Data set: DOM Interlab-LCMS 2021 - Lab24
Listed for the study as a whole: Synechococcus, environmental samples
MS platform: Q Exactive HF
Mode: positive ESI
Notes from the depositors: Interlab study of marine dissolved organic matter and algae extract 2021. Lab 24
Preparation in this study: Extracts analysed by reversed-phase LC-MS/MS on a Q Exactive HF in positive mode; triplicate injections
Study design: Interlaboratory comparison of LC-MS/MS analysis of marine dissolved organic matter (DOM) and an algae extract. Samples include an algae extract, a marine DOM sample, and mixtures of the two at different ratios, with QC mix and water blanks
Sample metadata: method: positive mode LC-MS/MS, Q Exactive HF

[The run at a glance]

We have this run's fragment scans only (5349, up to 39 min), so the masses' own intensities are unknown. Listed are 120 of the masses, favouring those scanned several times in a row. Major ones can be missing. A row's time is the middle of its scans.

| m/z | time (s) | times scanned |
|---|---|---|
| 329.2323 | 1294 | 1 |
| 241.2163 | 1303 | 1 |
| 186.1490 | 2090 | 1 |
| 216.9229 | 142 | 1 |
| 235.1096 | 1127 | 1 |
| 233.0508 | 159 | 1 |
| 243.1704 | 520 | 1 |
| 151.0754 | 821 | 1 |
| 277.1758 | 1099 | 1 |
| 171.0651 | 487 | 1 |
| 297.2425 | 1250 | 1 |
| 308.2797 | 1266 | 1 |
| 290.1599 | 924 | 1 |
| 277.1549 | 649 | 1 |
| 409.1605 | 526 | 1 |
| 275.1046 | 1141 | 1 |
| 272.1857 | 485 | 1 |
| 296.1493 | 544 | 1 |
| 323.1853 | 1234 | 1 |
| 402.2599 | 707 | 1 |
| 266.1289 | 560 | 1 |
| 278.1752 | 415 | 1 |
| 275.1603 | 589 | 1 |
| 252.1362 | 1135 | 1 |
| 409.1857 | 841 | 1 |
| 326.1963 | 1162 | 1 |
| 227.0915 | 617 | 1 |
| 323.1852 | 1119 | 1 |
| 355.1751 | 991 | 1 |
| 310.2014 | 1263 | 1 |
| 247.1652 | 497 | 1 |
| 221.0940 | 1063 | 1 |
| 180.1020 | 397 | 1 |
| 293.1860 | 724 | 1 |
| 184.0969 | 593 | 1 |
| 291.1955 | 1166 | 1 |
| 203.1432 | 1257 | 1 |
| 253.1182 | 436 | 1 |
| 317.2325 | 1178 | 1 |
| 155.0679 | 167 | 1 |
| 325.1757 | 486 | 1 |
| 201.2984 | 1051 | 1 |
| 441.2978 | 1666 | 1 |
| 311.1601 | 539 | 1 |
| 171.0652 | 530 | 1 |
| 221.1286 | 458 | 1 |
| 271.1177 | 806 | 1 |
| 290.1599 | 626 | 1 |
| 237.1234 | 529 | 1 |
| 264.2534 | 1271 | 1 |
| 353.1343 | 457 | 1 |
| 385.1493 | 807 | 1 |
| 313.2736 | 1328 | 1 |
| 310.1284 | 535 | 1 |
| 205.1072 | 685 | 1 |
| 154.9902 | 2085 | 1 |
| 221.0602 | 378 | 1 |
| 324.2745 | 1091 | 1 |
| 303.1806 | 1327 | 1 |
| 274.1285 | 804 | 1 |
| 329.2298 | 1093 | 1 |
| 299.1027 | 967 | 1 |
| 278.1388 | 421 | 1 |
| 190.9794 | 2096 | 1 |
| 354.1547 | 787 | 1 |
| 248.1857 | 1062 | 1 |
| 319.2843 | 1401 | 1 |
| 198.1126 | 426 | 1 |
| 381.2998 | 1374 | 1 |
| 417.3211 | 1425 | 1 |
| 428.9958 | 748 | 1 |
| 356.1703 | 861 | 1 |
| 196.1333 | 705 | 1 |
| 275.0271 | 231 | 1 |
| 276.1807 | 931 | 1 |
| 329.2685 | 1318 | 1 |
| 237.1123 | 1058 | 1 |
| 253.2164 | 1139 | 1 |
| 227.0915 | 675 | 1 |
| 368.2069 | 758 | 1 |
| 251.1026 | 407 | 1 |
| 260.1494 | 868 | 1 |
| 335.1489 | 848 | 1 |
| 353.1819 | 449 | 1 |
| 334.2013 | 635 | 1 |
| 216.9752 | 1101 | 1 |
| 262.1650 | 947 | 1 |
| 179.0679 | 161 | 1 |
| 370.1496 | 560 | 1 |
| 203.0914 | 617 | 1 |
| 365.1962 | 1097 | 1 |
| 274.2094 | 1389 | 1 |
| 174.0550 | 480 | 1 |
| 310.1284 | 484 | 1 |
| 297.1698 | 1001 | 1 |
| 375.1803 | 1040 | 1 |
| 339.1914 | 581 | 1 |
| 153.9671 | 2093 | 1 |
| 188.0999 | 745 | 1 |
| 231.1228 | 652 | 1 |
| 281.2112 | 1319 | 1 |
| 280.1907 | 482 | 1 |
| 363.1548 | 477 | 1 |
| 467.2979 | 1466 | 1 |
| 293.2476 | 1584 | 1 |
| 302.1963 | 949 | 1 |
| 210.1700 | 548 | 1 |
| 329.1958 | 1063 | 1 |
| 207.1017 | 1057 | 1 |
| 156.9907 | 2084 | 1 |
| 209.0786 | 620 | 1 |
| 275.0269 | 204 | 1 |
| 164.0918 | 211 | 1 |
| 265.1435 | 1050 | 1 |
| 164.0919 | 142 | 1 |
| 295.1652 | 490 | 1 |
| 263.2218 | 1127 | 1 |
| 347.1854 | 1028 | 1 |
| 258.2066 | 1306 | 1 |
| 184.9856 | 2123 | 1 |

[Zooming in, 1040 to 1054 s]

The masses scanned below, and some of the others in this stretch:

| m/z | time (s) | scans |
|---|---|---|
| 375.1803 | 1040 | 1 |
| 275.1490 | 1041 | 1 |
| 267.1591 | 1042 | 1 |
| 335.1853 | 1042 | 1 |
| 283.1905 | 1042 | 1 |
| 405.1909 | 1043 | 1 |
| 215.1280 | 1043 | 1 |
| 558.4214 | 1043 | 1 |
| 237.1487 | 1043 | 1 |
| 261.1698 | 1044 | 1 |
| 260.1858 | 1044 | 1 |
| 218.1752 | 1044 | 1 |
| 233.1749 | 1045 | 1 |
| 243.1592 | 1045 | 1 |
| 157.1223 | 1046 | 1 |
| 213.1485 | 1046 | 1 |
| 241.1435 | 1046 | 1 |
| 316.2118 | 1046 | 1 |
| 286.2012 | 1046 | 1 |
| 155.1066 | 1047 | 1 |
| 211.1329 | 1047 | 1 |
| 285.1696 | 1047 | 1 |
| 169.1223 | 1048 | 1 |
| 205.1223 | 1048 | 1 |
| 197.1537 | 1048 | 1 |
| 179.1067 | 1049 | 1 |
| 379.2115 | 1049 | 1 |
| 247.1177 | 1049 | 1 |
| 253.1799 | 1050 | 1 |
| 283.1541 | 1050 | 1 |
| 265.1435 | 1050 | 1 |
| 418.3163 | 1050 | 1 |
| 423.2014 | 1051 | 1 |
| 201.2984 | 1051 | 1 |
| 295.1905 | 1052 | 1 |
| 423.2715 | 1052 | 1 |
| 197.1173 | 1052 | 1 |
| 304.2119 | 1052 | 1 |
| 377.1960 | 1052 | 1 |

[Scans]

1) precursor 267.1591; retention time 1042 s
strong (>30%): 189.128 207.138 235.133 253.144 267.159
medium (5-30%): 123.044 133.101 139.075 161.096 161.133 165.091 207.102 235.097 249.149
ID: The ion is C15H23O4+.
Peak assignments: 267.159: precursor | 253.144: C14H21O4+ | 249.149: C15H21O3+ | 235.133: C14H19O3+ | 207.138: C13H19O2+ | 207.102: C12H15O3+ | 189.128: C13H17O+ | 165.091: C10H13O2+ | 161.133: C12H17+ | 161.096: C11H13O+ | 139.075: C8H11O2+ | 133.101: C10H13+ | 123.044: C7H7O2+

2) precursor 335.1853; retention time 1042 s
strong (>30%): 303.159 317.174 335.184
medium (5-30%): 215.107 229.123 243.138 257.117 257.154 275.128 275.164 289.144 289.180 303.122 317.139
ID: The ion is C19H27O5+.
Peak assignments: 335.184: precursor | 317.174: C19H25O4+ | 303.159: C18H23O4+ | 289.180: C18H25O3+ | 289.144: C17H21O4+ | 275.164: C17H23O3+ | 275.128: C16H19O4+ | 257.154: C17H21O2+ | 257.117: C16H17O3+ | 243.138: C16H19O2+ | 229.123: C15H17O2+ | 215.107: C14H15O2+

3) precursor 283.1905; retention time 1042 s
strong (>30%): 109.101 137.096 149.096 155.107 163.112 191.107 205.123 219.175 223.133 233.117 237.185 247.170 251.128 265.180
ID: The ion is C16H27O4+.
Peak assignments: 265.180: C16H25O3+ | 247.170: C16H23O2+ | 237.185: C15H25O2+ | 223.133: C13H19O3+ | 219.175: C15H23O+ | 205.123: C13H17O2+ | 163.112: C11H15O+ | 155.107: C9H15O2+ | 149.096: C10H13O+ | 137.096: C9H13O+ | 109.101: C8H13+

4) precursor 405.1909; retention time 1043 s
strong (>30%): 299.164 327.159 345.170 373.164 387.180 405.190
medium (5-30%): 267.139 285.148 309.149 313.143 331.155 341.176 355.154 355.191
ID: Ion C22H29O7+, likely [M+H]+ of C22H28O7; structure open.
Peak assignments: 405.190: precursor | 387.180: C22H27O6+ | 373.164: C21H25O6+ | 355.154: C21H23O5+ | 345.170: C20H25O5+ | 341.176: C21H25O4+ | 331.155: C19H23O5+ | 327.159: C20H23O4+ | 313.143: C19H21O4+ | 309.149: C20H21O3+ | 299.164: C19H23O3+ | 285.148: C18H21O3+ | 267.139: C18H19O2+

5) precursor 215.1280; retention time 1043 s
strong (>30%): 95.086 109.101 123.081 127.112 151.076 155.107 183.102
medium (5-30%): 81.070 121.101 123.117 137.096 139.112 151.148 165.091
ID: Ion C11H19O4+, likely [M+H]+ of C11H18O4; structure open.
Peak assignments: 183.102: C10H15O3+ | 165.091: C10H13O2+ | 155.107: C9H15O2+ | 151.076: C9H11O2+ | 139.112: C9H15O+ | 137.096: C9H13O+ | 127.112: C8H15O+ | 123.117: C9H15+ | 123.081: C8H11O+ | 121.101: C9H13+ | 109.101: C8H13+ | 95.086: C7H11+ | 81.070: C6H9+

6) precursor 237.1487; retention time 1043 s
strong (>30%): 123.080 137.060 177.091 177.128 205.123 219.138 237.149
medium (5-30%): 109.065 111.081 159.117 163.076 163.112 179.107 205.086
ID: The ion is C14H21O3+.
Peak assignments: 237.149: precursor | 219.138: C14H19O2+ | 205.123: C13H17O2+ | 179.107: C11H15O2+ | 177.128: C12H17O+ | 177.091: C11H13O2+ | 163.112: C11H15O+ | 163.076: C10H11O2+ | 159.117: C12H15+ | 137.060: C8H9O2+ | 123.080: C8H11O+ | 111.081: C7H11O+ | 109.065: C7H9O+

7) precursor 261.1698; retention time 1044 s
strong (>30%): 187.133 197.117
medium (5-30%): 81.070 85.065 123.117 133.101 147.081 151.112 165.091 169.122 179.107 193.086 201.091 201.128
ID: Ion C13H25O5+, likely [M+H]+ of C13H24O5; structure open.
Peak assignments: 197.117: C11H17O3+ | 187.133: C10H19O3+ | 179.107: C11H15O2+ | 169.122: C10H17O2+ | 165.091: C10H13O2+ | 151.112: C10H15O+ | 147.081: C10H11O+ | 133.101: C10H13+ | 123.117: C9H15+ | 85.065: C5H9O+ | 81.070: C6H9+

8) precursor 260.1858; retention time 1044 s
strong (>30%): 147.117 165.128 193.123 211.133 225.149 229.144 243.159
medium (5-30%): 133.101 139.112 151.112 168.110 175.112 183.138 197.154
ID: The ion is C13H26NO4+.
Peak assignments: 243.159: C13H23O4+ | 229.144: C12H21O4+ | 225.149: C13H21O3+ | 211.133: C12H19O3+ | 197.154: C12H21O2+ | 193.123: C12H17O2+ | 183.138: C11H19O2+ | 175.112: C12H15O+ | 165.128: C11H17O+ | 151.112: C10H15O+ | 147.117: C11H15+ | 139.112: C9H15O+ | 133.101: C10H13+

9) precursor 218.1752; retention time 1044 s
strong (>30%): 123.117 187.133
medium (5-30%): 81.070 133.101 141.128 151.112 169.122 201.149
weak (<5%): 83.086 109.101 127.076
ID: The ion is C11H24NO3+. Class: Fatty Acyls.
Peak assignments: 201.149: C11H21O3+ | 187.133: C10H19O3+ | 169.122: C10H17O2+ | 151.112: C10H15O+ | 141.128: C9H17O+ | 133.101: C10H13+ | 123.117: C9H15+ | 81.070: C6H9+

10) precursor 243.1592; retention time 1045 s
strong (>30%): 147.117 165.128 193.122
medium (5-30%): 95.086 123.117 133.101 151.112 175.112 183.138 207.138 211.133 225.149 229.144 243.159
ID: The ion is C13H23O4+.
Peak assignments: 243.159: precursor | 229.144: C12H21O4+ | 225.149: C13H21O3+ | 211.133: C12H19O3+ | 207.138: C13H19O2+ | 193.122: C12H17O2+ | 183.138: C11H19O2+ | 175.112: C12H15O+ | 165.128: C11H17O+ | 151.112: C10H15O+ | 147.117: C11H15+ | 133.101: C10H13+ | 123.117: C9H15+ | 95.086: C7H11+

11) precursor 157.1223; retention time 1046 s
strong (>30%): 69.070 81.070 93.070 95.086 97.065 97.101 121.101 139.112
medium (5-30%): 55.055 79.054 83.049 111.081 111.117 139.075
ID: Ion C9H17O2+, likely [M+H]+ of C9H16O2; structure open. Class: Lactones.
Candidates for C9H16O2 [M+H]+, with the chance of each: Delta-nonalactone, CCCCC1CCCC(=O)O1 (10%) | Allyl hexanoate, C=CCOC(=O)CCCCC (8%) | Hept-trans-2-en-1-yl acetate, CCCCC=CCOC(C)=O (6%) | 8-ethyloxocan-2-one, CCC1CCCCCC(=O)O1 (6%) | -Nonanolactone, CCCCCC1CCC(=O)O1 (5%) | none of these (65%)
Peak assignments: 139.112: C9H15O+ | 121.101: C9H13+ | 111.117: C8H15+ | 111.081: C7H11O+ | 97.101: C7H13+ | 97.065: C6H9O+ | 95.086: C7H11+ | 93.070: C7H9+ | 83.049: C5H7O+ | 81.070: C6H9+ | 79.054: C6H7+ | 69.070: C5H9+ | 55.055: C4H7+

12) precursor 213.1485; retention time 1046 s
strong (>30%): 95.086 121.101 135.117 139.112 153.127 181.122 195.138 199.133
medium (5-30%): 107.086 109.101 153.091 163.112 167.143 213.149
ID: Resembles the [M+H]+ spectrum of Methyl jasmonate (CCC=CCC1C(=O)CCC1CC(=O)OC, m/z 225.1485); the precursor differs by -C. Likely C12H20O3, observed as [M+H]+. The scaffold is a hypothesis.
Peak assignments: 213.149: precursor | 195.138: C12H19O2+ | 181.122: C11H17O2+ | 163.112: C11H15O+ | 153.127: C10H17O+ | 153.091: C9H13O2+ | 139.112: C9H15O+ | 135.117: C10H15+ | 121.101: C9H13+ | 109.101: C8H13+ | 107.086: C8H11+ | 95.086: C7H11+

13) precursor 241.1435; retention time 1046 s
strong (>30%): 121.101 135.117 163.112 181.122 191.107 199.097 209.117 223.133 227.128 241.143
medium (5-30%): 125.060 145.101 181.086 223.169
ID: Ion C13H21O4+, likely [M+H]+ of C13H20O4; structure open.
Peak assignments: 241.143: precursor | 227.128: C12H19O4+ | 223.133: C13H19O3+ | 209.117: C12H17O3+ | 199.097: C10H15O4+ | 191.107: C12H15O2+ | 181.122: C11H17O2+ | 181.086: C10H13O3+ | 163.112: C11H15O+ | 145.101: C11H13+ | 135.117: C10H15+ | 125.060: C7H9O2+ | 121.101: C9H13+

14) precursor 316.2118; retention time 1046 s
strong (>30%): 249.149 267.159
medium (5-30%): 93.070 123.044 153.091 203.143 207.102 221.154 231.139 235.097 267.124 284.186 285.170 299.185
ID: The ion is C16H30NO5+.
Peak assignments: 299.185: C16H27O5+ | 285.170: C15H25O5+ | 284.186: C15H26NO4+ | 267.159: C15H23O4+ | 249.149: C15H21O3+ | 231.139: C15H19O2+ | 221.154: C14H21O2+ | 203.143: C14H19O+ | 153.091: C9H13O2+ | 123.044: C7H7O2+ | 93.070: C7H9+

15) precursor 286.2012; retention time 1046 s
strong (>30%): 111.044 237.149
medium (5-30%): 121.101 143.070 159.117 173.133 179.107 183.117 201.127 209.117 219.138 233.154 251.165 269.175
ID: The ion is C15H28NO4+.
Peak assignments: 269.175: C15H25O4+ | 251.165: C15H23O3+ | 237.149: C14H21O3+ | 233.154: C15H21O2+ | 219.138: C14H19O2+ | 209.117: C12H17O3+ | 201.127: C14H17O+ | 183.117: C14H15+ | 173.133: C13H17+ | 159.117: C12H15+ | 143.070: C7H11O3+ | 121.101: C9H13+ | 111.044: C6H7O2+

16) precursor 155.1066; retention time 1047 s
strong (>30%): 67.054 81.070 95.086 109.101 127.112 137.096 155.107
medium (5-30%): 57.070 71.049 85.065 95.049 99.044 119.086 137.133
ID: The ion is C9H15O2+.
Peak assignments: 155.107: precursor | 137.096: C9H13O+ | 127.112: C8H15O+ | 119.086: C9H11+ | 109.101: C8H13+ | 99.044: C5H7O2+ | 95.086: C7H11+ | 95.049: C6H7O+ | 85.065: C5H9O+ | 81.070: C6H9+ | 71.049: C4H7O+ | 67.054: C5H7+ | 57.070: C4H9+

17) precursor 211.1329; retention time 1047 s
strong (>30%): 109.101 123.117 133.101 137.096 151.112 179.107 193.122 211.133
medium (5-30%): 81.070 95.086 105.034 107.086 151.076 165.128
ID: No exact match. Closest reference: Methyl jasmonate, CCC=CCC1C(=O)CCC1CC(=O)OC ([M+H]+ 225.1485), shifted by -14.0157 (-CH2). So [M+H]+ of C12H18O3. The link is tentative.
Peak assignments: 211.133: precursor | 193.122: C12H17O2+ | 179.107: C11H15O2+ | 165.128: C11H17O+ | 151.112: C10H15O+ | 151.076: C9H11O2+ | 137.096: C9H13O+ | 133.101: C10H13+ | 123.117: C9H15+ | 109.101: C8H13+ | 107.086: C8H11+ | 95.086: C7H11+ | 81.070: C6H9+

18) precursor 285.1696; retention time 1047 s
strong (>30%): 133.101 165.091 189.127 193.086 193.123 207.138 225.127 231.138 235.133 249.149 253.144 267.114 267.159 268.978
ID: The ion is C15H25O5+.
Peak assignments: 267.159: C15H23O4+ | 253.144: C14H21O4+ | 249.149: C15H21O3+ | 235.133: C14H19O3+ | 231.138: C15H19O2+ | 207.138: C13H19O2+ | 193.123: C12H17O2+ | 189.127: C13H17O+ | 165.091: C10H13O2+ | 133.101: C10H13+

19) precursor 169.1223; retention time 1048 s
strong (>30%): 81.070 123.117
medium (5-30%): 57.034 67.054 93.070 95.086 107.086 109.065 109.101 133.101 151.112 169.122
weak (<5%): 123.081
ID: The ion is C10H17O2+. Possibly formed in the source.
Peak assignments: 169.122: precursor | 151.112: C10H15O+ | 133.101: C10H13+ | 123.117: C9H15+ | 109.101: C8H13+ | 109.065: C7H9O+ | 107.086: C8H11+ | 95.086: C7H11+ | 93.070: C7H9+ | 81.070: C6H9+ | 67.054: C5H7+ | 57.034: C3H5O+

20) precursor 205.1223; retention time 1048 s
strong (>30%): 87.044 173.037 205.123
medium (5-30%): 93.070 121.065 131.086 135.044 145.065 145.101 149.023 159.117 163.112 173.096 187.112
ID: The ion is C13H17O2+.
Peak assignments: 205.123: precursor | 187.112: C13H15O+ | 173.096: C12H13O+ | 163.112: C11H15O+ | 159.117: C12H15+ | 145.101: C11H13+ | 145.065: C10H9O+ | 135.044: C8H7O2+ | 131.086: C10H11+ | 121.065: C8H9O+ | 93.070: C7H9+ | 87.044: C4H7O2+

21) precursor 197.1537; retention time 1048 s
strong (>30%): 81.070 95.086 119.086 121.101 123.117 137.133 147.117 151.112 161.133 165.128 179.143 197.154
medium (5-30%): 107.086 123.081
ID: The ion is C12H21O2+.
Peak assignments: 197.154: precursor | 179.143: C12H19O+ | 165.128: C11H17O+ | 161.133: C12H17+ | 151.112: C10H15O+ | 147.117: C11H15+ | 137.133: C10H17+ | 123.117: C9H15+ | 123.081: C8H11O+ | 121.101: C9H13+ | 119.086: C9H11+ | 107.086: C8H11+ | 95.086: C7H11+ | 81.070: C6H9+

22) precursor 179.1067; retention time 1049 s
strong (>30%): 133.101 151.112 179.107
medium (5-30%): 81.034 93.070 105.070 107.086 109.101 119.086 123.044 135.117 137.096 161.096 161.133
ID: The ion is C11H15O2+.
Peak assignments: 179.107: precursor | 161.096: C11H13O+ | 151.112: C10H15O+ | 137.096: C9H13O+ | 135.117: C10H15+ | 133.101: C10H13+ | 123.044: C7H7O2+ | 119.086: C9H11+ | 109.101: C8H13+ | 107.086: C8H11+ | 105.070: C8H9+ | 93.070: C7H9+ | 81.034: C5H5O+

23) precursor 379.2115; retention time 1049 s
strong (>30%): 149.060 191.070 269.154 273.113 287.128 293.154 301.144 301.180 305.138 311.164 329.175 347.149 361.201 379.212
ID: The ion is C21H31O6+.
Peak assignments: 379.212: precursor | 361.201: C21H29O5+ | 329.175: C20H25O4+ | 311.164: C20H23O3+ | 305.138: C17H21O5+ | 301.180: C19H25O3+ | 301.144: C18H21O4+ | 293.154: C20H21O2+ | 269.154: C18H21O2+ | 191.070: C11H11O3+ | 149.060: C9H9O2+

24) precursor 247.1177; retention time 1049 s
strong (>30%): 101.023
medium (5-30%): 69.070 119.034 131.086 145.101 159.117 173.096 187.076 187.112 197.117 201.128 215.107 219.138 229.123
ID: Ion C11H19O6+, likely [M+H]+ of C11H18O6; structure open.
Peak assignments: 131.086: C10H11+ | 119.034: C4H7O4+ | 101.023: C4H5O3+ | 69.070: C5H9+

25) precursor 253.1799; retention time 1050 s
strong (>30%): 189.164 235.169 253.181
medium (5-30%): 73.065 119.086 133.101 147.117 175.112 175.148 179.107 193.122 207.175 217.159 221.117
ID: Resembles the [M+H]+ spectrum of parthenolide (C=C1C(=O)OC2C1CCC(C)=CCCC1(C)OC21, m/z 249.1485); the precursor differs by +H4. That gives C15H24O3 ([M+H]+). Suggests four more hydrogens. The scaffold is a hypothesis.
Peak assignments: 253.181: precursor | 235.169: C15H23O2+ | 217.159: C15H21O+ | 207.175: C14H23O+ | 193.122: C12H17O2+ | 189.164: C14H21+ | 179.107: C11H15O2+ | 175.148: C13H19+ | 175.112: C12H15O+ | 147.117: C11H15+ | 133.101: C10H13+ | 119.086: C9H11+

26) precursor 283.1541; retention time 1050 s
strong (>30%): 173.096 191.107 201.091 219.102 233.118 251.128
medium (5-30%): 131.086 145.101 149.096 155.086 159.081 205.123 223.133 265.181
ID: Ion C15H23O5+, likely [M+H]+ of C15H22O5; structure open.
Peak assignments: 251.128: C14H19O4+ | 233.118: C14H17O3+ | 223.133: C13H19O3+ | 219.102: C13H15O3+ | 205.123: C13H17O2+ | 201.091: C13H13O2+ | 191.107: C12H15O2+ | 173.096: C12H13O+ | 155.086: C12H11+ | 149.096: C10H13O+ | 145.101: C11H13+ | 131.086: C10H11+

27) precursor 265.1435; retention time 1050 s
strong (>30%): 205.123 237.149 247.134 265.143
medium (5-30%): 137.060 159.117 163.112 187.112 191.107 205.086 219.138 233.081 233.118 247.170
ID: The ion is C15H21O4+.
Peak assignments: 265.143: precursor | 247.134: C15H19O3+ | 237.149: C14H21O3+ | 233.118: C14H17O3+ | 219.138: C14H19O2+ | 205.123: C13H17O2+ | 205.086: C12H13O3+ | 191.107: C12H15O2+ | 187.112: C13H15O+ | 163.112: C11H15O+ | 159.117: C12H15+ | 137.060: C8H9O2+

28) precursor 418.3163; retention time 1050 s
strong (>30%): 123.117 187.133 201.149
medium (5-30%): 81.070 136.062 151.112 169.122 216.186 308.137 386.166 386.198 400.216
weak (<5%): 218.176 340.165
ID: Ion C22H44NO6+, likely [2M+NH4]+ of C11H20O3; structure open. Another ion of the same compound would help confirm this.
Peak assignments: 218.176: C11H24NO3+ | 201.149: C11H21O3+ | 187.133: C10H19O3+ | 169.122: C10H17O2+ | 151.112: C10H15O+ | 123.117: C9H15+ | 81.070: C6H9+

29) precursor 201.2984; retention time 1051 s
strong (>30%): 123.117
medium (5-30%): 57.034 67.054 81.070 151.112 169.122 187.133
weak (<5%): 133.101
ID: No confident formula. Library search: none.

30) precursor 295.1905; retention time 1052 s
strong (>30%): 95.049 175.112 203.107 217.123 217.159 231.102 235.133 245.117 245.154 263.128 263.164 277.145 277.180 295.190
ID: The ion is C17H27O4+.
Peak assignments: 295.190: precursor | 277.180: C17H25O3+ | 263.164: C16H23O3+ | 245.154: C16H21O2+ | 235.133: C14H19O3+ | 217.159: C15H21O+ | 217.123: C14H17O2+ | 175.112: C12H15O+ | 95.049: C6H7O+

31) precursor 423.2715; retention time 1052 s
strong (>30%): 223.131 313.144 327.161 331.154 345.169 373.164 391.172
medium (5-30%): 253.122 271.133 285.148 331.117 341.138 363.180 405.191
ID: Comes out with scan 28, and together they fit one molecule, C11H20O3, as [2M+NH4]+ there and [2M+Na]+ here. Going by this scan only: No confident formula. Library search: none.

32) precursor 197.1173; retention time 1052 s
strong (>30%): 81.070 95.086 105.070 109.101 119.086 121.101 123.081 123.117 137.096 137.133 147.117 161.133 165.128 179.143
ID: The ion is C11H17O3+.
Peak assignments: 137.096: C9H13O+ | 123.117: C9H15+ | 123.081: C8H11O+ | 121.101: C9H13+ | 119.086: C9H11+ | 109.101: C8H13+ | 105.070: C8H9+ | 95.086: C7H11+ | 81.070: C6H9+

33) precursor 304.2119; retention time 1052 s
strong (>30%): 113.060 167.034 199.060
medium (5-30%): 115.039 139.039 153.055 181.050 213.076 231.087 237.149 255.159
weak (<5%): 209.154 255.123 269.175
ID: The ion is C15H30NO5+. Another ion of the same compound would help confirm this.

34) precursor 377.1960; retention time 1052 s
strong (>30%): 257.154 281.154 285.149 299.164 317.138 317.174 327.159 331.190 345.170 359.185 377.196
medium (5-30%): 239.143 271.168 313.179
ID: The ion is C21H29O6+.
Peak assignments: 377.196: precursor | 359.185: C21H27O5+ | 345.170: C20H25O5+ | 331.190: C20H27O4+ | 327.159: C20H23O4+ | 317.138: C18H21O5+ | 299.164: C19H23O3+ | 285.149: C18H21O3+ | 281.154: C19H21O2+ | 257.154: C17H21O2+ | 239.143: C17H19O+

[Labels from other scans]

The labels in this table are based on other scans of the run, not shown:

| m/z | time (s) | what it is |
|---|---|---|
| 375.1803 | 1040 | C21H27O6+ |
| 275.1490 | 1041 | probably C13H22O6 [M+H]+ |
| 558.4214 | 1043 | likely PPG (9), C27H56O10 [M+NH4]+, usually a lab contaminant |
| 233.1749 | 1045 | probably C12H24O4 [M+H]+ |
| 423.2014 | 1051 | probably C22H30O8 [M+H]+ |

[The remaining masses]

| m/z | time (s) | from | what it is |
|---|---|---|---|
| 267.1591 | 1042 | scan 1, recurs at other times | C15H23O4+ (perhaps background, or a peak's tail) |
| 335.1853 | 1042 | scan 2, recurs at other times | C19H27O5+ (perhaps background, or a peak's tail) |
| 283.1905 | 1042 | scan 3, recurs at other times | C16H27O4+ (perhaps background, or a peak's tail) |
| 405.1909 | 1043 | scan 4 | probably C22H28O7 [M+H]+ |
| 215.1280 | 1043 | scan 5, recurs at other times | probably C11H18O4 [M+H]+ (perhaps background, or a peak's tail) |
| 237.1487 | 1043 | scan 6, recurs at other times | C14H21O3+ (perhaps background, or a peak's tail) |
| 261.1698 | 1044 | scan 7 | probably C13H24O5 [M+H]+ |
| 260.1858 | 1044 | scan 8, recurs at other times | C13H26NO4+ (perhaps background, or a peak's tail) |
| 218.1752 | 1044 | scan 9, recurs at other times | C11H24NO3+ (perhaps background, or a peak's tail) |
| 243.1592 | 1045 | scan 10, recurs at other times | C13H23O4+ (perhaps background, or a peak's tail) |
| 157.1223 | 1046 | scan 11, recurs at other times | probably C9H16O2 [M+H]+ (perhaps background, or a peak's tail) |
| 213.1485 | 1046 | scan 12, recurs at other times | probably C12H20O3 [M+H]+ (perhaps background, or a peak's tail) |
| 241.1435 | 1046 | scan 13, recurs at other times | probably C13H20O4 [M+H]+ (perhaps background, or a peak's tail) |
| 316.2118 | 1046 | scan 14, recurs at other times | C16H30NO5+ (perhaps background, or a peak's tail) |
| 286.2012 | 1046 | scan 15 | C15H28NO4+ |
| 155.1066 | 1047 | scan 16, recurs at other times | C9H15O2+ (perhaps background, or a peak's tail) |
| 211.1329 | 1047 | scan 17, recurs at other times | probably C12H18O3 [M+H]+ (perhaps background, or a peak's tail) |
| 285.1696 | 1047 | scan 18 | C15H25O5+ |
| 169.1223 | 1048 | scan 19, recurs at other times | C10H17O2+ (perhaps background, or a peak's tail) |
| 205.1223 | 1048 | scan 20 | C13H17O2+ |
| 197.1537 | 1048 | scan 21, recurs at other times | C12H21O2+ (perhaps background, or a peak's tail) |
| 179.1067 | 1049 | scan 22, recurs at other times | C11H15O2+ (perhaps background, or a peak's tail) |
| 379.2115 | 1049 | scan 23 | C21H31O6+ |
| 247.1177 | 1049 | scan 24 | probably C11H18O6 [M+H]+ |
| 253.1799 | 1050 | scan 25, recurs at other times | probably C15H24O3 [M+H]+ (perhaps background, or a peak's tail) |
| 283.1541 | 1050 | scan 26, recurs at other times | probably C15H22O5 [M+H]+ (perhaps background, or a peak's tail) |
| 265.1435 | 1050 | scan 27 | C15H21O4+ |
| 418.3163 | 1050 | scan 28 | probably C11H20O3 [2M+NH4]+ |
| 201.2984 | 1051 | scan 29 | unlabelled |
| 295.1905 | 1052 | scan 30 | C17H27O4+ |
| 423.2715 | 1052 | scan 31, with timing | probably [2M+Na]+ of the molecule that gives 418.3163 (C11H20O3) |
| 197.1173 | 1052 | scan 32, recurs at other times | C11H17O3+ (perhaps background, or a peak's tail) |
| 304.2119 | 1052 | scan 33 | probably C15H30NO5+ |
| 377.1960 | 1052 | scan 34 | C21H29O6+ |

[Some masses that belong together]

- At 1050 s, 2 masses probably come from one molecule, C11H20O3: 418.3163 [2M+NH4]+ and 423.2715 [2M+Na]+.